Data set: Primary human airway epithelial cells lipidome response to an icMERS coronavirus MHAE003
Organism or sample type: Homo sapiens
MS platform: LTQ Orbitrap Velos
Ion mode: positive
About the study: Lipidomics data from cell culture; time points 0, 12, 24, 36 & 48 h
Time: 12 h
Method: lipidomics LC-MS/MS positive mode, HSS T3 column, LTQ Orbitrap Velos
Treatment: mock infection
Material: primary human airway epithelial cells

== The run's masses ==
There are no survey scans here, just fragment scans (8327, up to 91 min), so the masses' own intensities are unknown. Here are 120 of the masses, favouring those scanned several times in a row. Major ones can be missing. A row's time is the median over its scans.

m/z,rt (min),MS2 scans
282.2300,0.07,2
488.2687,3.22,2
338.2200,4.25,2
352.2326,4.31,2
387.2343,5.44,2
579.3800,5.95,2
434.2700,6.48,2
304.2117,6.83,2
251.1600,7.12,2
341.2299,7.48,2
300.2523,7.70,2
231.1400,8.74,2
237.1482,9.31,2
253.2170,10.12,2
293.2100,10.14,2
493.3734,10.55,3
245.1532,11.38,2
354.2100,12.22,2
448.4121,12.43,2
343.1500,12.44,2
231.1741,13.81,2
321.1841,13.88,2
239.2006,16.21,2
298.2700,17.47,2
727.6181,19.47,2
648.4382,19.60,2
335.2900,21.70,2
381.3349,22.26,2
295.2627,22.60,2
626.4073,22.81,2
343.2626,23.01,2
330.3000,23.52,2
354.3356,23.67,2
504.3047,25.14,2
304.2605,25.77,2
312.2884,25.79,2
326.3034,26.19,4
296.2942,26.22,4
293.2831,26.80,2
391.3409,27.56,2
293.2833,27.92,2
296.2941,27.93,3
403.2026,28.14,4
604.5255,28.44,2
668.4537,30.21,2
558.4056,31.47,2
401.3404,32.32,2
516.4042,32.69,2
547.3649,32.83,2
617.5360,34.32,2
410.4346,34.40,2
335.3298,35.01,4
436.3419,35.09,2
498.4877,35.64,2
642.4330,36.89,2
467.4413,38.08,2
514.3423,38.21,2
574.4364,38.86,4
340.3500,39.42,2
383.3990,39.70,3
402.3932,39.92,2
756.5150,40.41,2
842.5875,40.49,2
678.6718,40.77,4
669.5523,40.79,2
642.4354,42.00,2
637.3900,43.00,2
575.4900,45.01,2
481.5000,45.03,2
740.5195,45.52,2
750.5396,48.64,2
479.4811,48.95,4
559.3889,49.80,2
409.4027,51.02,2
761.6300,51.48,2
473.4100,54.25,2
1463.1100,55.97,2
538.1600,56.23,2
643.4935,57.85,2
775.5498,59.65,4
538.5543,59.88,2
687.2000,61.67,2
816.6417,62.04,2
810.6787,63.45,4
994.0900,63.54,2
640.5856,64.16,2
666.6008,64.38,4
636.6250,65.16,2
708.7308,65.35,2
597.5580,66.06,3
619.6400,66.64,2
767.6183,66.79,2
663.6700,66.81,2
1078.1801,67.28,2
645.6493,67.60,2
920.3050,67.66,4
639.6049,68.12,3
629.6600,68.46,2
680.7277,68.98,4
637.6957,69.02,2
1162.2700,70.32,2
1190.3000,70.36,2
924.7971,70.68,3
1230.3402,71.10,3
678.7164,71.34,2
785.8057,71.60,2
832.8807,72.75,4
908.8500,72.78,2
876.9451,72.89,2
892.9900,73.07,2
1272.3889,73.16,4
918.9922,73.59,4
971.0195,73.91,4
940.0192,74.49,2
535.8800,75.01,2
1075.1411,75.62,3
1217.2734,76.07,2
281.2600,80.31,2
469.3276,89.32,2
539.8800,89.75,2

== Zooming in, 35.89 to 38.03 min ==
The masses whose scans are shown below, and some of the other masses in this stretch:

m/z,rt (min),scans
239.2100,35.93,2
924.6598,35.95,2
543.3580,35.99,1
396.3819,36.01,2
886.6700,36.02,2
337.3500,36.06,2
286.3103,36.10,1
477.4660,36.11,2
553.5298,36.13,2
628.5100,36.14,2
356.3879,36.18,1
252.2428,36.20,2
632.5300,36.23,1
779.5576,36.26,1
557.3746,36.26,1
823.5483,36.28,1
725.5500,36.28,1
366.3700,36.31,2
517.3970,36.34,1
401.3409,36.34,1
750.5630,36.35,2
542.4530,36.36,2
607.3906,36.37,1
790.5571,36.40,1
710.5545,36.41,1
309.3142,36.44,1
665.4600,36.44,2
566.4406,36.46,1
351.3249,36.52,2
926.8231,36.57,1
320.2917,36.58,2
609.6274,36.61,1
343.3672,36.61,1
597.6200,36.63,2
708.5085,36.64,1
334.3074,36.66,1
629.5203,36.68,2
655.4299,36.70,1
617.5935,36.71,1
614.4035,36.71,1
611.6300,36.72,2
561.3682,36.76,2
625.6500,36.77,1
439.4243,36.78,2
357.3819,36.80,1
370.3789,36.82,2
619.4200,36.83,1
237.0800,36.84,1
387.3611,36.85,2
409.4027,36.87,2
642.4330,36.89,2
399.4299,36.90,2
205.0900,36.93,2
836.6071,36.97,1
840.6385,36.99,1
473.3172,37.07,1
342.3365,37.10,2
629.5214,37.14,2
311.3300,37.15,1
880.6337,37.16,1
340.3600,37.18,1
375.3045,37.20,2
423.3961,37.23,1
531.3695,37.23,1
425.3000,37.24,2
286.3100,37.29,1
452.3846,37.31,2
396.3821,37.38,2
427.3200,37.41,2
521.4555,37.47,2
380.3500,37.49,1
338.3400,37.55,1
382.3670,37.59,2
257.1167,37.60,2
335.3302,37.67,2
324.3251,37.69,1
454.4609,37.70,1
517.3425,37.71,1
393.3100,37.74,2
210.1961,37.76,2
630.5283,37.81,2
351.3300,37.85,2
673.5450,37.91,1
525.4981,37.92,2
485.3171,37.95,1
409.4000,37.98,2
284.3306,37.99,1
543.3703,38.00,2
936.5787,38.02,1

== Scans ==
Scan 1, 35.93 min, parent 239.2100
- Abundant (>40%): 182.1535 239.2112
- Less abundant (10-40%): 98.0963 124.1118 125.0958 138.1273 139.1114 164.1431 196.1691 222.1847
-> The ion is C14H27N2O+.
Peaks: 98.0963 C6H12N+ (loss of C8H15NO); 124.1118 C8H14N+ (loss of C6H13NO); 125.0958 C8H13O+ (loss of C6H14N2); 138.1273 C9H16N+ (loss of C5H11NO); 139.1114 C9H15O+ (loss of C5H12N2); 164.1431 C11H18N+ (loss of C3H9NO); 182.1535 C11H20NO+ (loss of C3H7N); 196.1691 C12H22NO+ (loss of C2H5N); 222.1847 C14H24NO+ (loss of NH3); 239.2112 C14H27N2O+ (precursor)

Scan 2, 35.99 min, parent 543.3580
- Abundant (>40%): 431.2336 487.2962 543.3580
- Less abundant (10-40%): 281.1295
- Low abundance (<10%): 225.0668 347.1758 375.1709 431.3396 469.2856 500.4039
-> C33H52O4P+; most likely C33H51O4P as [M+H]+. No structure assigned.
Chance of each structure for C33H51O4P [M+H]+: CCC(C)OP1(=O)Oc2c(cc(C(C)(C)C)cc2C(C)(C)C)Cc2cc(C(C)(C)C)cc(C(C)(C)C)c2O1, p=14%; none of these, p=86%
Peaks: 225.0668 C11H14O3P+; 281.1295 C15H22O3P+; 347.1758 C20H28O3P+ (loss of C13H24O); 375.1709 C21H28O4P+ (loss of C12H24); 431.2336 C25H36O4P+ (loss of C8H16); 487.2962 C29H44O4P+ (loss of C4H8); 543.3580 C33H52O4P+ (precursor)

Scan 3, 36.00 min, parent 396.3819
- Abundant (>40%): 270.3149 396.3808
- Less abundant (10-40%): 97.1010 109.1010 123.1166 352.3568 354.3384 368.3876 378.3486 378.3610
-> C25H50NO2+; most likely C25H49NO2 as [M+H]+. No structure assigned.
Peaks: 97.1010 C7H13+; 109.1010 C8H13+; 123.1166 C9H15+; 270.3149 C18H40N+ (loss of C7H10O2); 352.3568 C23H46NO+ (loss of C2H4O); 368.3876 C24H50NO+ (loss of CO); 396.3808 C25H50NO2+ (precursor)

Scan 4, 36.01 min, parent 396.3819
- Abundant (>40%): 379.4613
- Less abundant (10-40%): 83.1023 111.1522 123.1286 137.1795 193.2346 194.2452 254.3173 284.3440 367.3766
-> Ion formula probably C25H50NO2+. A better scan would help confirm this. Much of the strong signal is not assigned to this ion.

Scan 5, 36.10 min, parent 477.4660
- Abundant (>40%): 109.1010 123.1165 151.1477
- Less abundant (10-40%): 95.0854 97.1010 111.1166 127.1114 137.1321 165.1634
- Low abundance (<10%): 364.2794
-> Ion formula probably C32H61O2+.
Peaks: 95.0854 C7H11+; 97.1010 C7H13+; 109.1010 C8H13+; 111.1166 C8H15+; 123.1165 C9H15+; 127.1114 C8H15O+; 137.1321 C10H17+; 151.1477 C11H19+; 165.1634 C12H21+

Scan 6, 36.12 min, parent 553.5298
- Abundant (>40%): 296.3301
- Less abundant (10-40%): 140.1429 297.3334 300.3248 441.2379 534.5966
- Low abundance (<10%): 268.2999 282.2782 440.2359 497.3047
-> Small ions: 140.1429 C9H18N+.

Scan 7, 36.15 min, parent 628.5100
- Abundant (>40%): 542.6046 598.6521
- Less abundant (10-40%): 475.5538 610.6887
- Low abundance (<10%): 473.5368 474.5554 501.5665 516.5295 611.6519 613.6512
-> Reads as inorganic or metal-containing ion.

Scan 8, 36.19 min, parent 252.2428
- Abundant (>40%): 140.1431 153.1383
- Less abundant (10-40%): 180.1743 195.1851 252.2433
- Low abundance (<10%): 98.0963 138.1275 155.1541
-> C15H30N3+; most likely C15H29N3 as [M+H]+. No structure assigned.
Peaks: 98.0963 C6H12N+ (loss of C9H18N2); 138.1275 C9H16N+ (loss of C6H14N2); 140.1431 C9H18N+ (loss of C6H12N2); 153.1383 C9H17N2+ (loss of C6H13N); 155.1541 C9H19N2+ (loss of C6H11N); 180.1743 C12H22N+ (loss of C3H8N2); 195.1851 C12H23N2+ (loss of C3H7N); 252.2433 C15H30N3+ (precursor)

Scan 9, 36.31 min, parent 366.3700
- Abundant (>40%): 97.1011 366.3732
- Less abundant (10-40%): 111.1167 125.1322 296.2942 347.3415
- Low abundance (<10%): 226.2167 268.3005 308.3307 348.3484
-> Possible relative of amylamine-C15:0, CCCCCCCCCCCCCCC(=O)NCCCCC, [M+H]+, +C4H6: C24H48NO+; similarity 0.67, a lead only. Ranked ion formulas (unconfirmed): C24H48NO+, score 0.40. Small ions: 125.1322 C9H17+, 111.1167 C8H15+, 97.1011 C7H13+.

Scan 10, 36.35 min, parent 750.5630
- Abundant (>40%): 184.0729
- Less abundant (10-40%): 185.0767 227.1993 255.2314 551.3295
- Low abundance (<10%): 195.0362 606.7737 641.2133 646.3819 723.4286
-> Ion formula probably C40H81NO9P+. Class: Glycerophospholipids.
Peaks: 184.0729 C5H15NO4P+; 227.1993 C14H27O2+; 255.2314 C16H31O2+

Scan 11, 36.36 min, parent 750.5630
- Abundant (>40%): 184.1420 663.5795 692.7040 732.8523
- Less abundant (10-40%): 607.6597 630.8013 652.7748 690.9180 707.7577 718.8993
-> Ion formula probably C40H81NO9P+. A better scan would help confirm this. Much of the strong signal is not assigned to this ion.

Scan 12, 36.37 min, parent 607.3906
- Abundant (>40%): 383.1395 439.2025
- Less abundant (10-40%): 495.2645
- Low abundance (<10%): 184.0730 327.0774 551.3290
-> C38H56O4P+; most likely C38H55O4P as [M+H]+. No structure assigned. A better scan would help confirm this.
Chance of each structure for C38H55O4P [M+H]+: CC(C)(C)c1ccc(OP(=O)(Oc2ccc(C(C)(C)C)cc2C(C)(C)C)Oc2ccc(C(C)(C)C)cc2C(C)(C)C)cc1 (in silico), p=11%; (2-tert-butylphenyl) bis(2,4-ditert-butylphenyl) phosphate, CC(C)(C)c1ccc(OP(=O)(Oc2ccccc2C(C)(C)C)Oc2ccc(C(C)(C)C)cc2C(C)(C)C)c(C(C)(C)C)c1, p=3%; none of these, p=86%
Peaks: 327.0774 C18H16O4P+; 383.1395 C22H24O4P+; 439.2025 C26H32O4P+ (loss of C12H24); 495.2645 C30H40O4P+ (loss of C8H16)

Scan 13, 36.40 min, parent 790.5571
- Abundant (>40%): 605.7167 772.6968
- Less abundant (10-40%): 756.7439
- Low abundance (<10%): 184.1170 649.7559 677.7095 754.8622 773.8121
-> Ion formula probably C42H81NO10P+. A better scan would help confirm this. Much of the strong signal is not assigned to this ion.

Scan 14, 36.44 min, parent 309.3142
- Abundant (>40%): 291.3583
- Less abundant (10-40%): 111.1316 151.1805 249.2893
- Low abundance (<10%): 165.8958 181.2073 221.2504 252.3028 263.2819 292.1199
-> The ion is C21H41O+. A better scan would help confirm this. Much of the strong signal is not assigned to this ion.

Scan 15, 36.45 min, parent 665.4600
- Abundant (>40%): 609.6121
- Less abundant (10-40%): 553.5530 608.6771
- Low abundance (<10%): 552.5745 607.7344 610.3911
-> Ion formula probably C42H64O4P+. What was isolated is the M+2 isotope of that ion.

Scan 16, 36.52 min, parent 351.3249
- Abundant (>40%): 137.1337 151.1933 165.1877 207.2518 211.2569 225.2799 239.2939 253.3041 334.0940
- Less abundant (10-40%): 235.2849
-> The ion is C23H43O2+. A better scan would help confirm this. Much of the strong signal is not assigned to this ion.

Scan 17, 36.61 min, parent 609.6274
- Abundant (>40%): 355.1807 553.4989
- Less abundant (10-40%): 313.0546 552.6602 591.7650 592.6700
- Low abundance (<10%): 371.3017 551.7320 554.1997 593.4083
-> Reads as siloxane background ion. A better scan would help confirm this.

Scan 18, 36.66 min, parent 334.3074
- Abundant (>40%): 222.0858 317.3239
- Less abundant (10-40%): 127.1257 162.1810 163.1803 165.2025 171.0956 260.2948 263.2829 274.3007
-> Ion formula probably C22H40NO+. A better scan would help confirm this. Much of the strong signal is not assigned to this ion.

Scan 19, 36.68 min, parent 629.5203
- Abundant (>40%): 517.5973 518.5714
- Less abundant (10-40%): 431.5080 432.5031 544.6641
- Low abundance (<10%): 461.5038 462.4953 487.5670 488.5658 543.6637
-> Reads as inorganic or metal-containing ion. A better scan would help confirm this.

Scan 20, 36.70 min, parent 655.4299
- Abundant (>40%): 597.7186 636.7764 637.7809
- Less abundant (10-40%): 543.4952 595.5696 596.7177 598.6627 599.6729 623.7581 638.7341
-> Ion formula probably C38H59N2O7+. Another ion of the same compound would help confirm this.

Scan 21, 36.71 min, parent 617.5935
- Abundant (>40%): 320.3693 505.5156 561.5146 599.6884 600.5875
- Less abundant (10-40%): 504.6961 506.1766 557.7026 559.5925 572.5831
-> Reads as inorganic or metal-containing ion.

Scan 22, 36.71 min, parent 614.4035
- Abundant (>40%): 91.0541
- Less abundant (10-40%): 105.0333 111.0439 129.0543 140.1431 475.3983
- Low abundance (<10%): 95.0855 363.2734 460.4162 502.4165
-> C36H56NO7+; most likely C36H52O7 as [M+NH4]+. No structure assigned.
Chance of each structure for C36H52O7 [M+NH4]+: CCCCCCCCCCCCCCCC(=O)OCC(O)C1OC(c2ccccc2)OC2COC(c3ccccc3)OC21, p=18%; CC(C)CCCCCCCCCCCCC(=O)OCC(O)C1OC(c2ccccc2)OC2COC(c3ccccc3)OC21, p=10%; none of these, p=72%
Peaks: 91.0541 C7H7+; 105.0333 C7H5O+; 111.0439 C6H7O2+; 129.0543 C6H9O3+; 363.2734 C19H39O6+; 475.3983 C30H53NO3+•

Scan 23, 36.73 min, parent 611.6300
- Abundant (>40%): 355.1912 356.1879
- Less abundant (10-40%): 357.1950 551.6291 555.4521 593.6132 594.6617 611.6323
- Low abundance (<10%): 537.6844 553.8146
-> Reads as siloxane background ion. A better scan would help confirm this.

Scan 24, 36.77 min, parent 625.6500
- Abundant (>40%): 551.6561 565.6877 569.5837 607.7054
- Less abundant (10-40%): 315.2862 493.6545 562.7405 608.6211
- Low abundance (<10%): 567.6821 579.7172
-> Reads as inorganic or metal-containing ion.

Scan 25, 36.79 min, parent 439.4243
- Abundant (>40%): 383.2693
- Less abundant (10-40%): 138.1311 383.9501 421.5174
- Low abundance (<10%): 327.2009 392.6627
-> The ion is C27H55N2O2+. A better scan would help confirm this. Much of the strong signal is not assigned to this ion.

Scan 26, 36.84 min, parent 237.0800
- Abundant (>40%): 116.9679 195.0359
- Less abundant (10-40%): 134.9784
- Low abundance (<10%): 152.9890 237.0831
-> Reads as inorganic or metal-containing ion.

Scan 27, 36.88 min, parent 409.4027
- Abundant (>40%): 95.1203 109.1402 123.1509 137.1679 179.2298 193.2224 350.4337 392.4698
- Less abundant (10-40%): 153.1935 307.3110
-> The ion is C27H53O2+. A better scan would help confirm this. Much of the strong signal is not assigned to this ion.

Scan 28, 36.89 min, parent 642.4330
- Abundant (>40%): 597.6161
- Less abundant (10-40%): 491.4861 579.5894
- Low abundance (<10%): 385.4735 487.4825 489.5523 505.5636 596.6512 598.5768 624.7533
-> The ion is C38H60NO7+. A better scan would help confirm this. Much of the strong signal is not assigned to this ion.

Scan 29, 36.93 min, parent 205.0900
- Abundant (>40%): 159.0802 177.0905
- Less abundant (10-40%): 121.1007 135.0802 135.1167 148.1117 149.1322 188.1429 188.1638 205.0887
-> Not annotated.

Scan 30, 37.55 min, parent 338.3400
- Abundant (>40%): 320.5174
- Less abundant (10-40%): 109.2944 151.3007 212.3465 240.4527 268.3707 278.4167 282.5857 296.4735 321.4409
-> Ion formula probably C22H44NO+.

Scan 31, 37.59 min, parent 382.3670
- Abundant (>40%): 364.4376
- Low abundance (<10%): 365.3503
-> The ion is C24H48NO2+. A better scan would help confirm this. Much of the strong signal is not assigned to this ion.

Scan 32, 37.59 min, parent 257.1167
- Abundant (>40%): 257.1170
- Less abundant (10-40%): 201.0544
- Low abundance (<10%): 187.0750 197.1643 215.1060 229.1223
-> C16H17O3+; most likely C16H16O3 as [M+H]+. No structure assigned.
Peaks: 201.0544 C12H9O3+ (loss of C4H8); 229.1223 C15H17O2+ (loss of CO); 257.1170 C16H17O3+ (precursor)

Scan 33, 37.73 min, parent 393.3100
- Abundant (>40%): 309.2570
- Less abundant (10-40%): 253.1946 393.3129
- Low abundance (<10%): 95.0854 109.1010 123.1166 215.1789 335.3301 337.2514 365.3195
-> Ranked ion formulas (unconfirmed): C23H41N2O3+, score 0.15. Small ions: 109.1010 C8H13+.

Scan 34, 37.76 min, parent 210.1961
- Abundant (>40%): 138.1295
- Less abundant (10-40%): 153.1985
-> The ion is C12H24N3+. A better scan would help confirm this. Much of the strong signal is not assigned to this ion.

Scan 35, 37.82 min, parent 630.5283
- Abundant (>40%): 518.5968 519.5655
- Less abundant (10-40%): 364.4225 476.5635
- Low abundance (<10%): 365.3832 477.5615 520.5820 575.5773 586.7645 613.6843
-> Reads as inorganic or metal-containing ion.

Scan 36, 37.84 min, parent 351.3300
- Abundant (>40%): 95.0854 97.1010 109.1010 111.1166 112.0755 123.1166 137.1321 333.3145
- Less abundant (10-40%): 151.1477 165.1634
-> Small ions: 151.1477 C11H19+, 137.1321 C10H17+, 123.1166 C9H15+, 111.1166 C8H15+, 109.1010 C8H13+, 97.1010 C7H13+, 95.0854 C7H11+.

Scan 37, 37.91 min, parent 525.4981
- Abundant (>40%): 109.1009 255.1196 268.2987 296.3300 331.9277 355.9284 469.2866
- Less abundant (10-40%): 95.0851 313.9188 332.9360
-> Small ions: 109.1009 C8H13+, 95.0851 C7H11+.

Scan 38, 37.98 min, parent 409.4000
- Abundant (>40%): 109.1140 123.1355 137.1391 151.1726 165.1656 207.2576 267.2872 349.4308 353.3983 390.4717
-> The ion is C27H53O2+. A better scan would help confirm this. Much of the strong signal is not assigned to this ion.

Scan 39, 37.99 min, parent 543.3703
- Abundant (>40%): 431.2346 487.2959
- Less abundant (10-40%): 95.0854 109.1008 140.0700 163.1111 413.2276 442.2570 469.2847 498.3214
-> Small ions: 109.1008 C8H13+, 95.0854 C7H11+.

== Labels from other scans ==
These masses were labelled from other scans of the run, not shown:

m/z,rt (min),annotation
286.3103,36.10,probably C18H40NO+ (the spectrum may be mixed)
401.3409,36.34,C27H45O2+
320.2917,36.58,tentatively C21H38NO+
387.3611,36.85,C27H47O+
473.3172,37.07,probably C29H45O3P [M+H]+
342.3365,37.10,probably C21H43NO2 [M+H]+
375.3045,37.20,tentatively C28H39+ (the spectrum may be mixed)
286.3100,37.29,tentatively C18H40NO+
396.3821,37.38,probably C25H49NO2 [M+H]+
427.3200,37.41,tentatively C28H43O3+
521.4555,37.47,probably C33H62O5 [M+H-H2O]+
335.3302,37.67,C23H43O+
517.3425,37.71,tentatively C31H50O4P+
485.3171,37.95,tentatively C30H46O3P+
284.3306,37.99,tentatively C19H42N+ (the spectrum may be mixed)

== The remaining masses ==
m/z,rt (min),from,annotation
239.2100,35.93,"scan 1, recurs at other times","C14H27N2O+ (perhaps background, or a peak's tail)"
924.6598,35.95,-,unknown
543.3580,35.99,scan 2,probably C33H51O4P [M+H]+
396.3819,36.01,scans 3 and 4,probably C25H49NO2 [M+H]+
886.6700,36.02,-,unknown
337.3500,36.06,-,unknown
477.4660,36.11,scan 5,tentatively C32H61O2+
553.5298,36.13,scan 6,unknown
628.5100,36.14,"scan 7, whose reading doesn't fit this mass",unknown
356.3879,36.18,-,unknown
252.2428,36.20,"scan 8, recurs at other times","probably C15H29N3 [M+H]+ (perhaps background, or a peak's tail)"
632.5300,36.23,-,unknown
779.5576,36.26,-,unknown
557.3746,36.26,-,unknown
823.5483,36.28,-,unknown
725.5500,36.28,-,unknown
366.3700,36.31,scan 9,unknown
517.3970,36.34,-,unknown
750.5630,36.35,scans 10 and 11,tentatively C40H81NO9P+
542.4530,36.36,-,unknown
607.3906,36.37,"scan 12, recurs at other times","probably C38H55O4P [M+H]+ (perhaps background, or a peak's tail)"
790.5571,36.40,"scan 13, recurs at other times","tentatively C42H81NO10P+ (the spectrum may be mixed) (perhaps background, or a peak's tail)"
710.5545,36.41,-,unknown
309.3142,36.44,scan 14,probably C21H41O+ (the spectrum may be mixed)
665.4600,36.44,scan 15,perhaps an isotope peak of C42H64O4P+
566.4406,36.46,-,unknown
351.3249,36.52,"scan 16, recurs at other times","probably C23H43O2+ (the spectrum may be mixed) (perhaps background, or a peak's tail)"
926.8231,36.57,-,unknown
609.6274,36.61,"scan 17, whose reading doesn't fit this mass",unknown
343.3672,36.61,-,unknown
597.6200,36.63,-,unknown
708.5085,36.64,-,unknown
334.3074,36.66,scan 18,tentatively C22H40NO+ (the spectrum may be mixed)
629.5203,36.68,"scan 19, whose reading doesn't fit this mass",unknown
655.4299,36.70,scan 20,tentatively C38H59N2O7+
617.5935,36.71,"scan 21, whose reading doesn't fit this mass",unknown
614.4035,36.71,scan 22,probably C36H52O7 [M+NH4]+
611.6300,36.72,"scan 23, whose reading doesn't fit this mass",unknown
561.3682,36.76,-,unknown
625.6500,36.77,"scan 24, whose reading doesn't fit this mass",unknown
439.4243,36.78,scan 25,probably C27H55N2O2+ (the spectrum may be mixed)
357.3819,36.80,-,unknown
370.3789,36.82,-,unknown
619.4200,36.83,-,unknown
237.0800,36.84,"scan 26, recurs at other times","probably an inorganic or metal-containing ion (perhaps background, or a peak's tail)"
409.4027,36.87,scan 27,probably C27H53O2+ (the spectrum may be mixed)
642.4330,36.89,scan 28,probably C38H60NO7+ (the spectrum may be mixed)
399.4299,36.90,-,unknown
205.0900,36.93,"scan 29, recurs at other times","unknown (perhaps background, or a peak's tail)"
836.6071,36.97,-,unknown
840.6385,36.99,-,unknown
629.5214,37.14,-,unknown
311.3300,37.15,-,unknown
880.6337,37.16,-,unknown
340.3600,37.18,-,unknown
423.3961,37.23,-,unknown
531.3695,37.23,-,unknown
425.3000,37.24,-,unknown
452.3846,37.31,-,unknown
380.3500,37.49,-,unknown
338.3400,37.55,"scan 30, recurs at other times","tentatively C22H44NO+ (perhaps background, or a peak's tail)"
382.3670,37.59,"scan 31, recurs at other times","probably C24H48NO2+ (the spectrum may be mixed) (perhaps background, or a peak's tail)"
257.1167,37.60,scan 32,probably C16H16O3 [M+H]+
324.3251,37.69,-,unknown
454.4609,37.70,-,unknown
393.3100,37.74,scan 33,unknown
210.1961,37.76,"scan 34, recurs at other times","probably C12H24N3+ (the spectrum may be mixed) (perhaps background, or a peak's tail)"
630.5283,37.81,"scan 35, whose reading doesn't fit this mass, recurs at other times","unknown (perhaps background, or a peak's tail)"
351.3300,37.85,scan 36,unknown
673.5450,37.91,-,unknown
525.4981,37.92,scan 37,unknown
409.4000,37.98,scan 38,probably C27H53O2+ (the spectrum may be mixed)
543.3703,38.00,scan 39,unknown
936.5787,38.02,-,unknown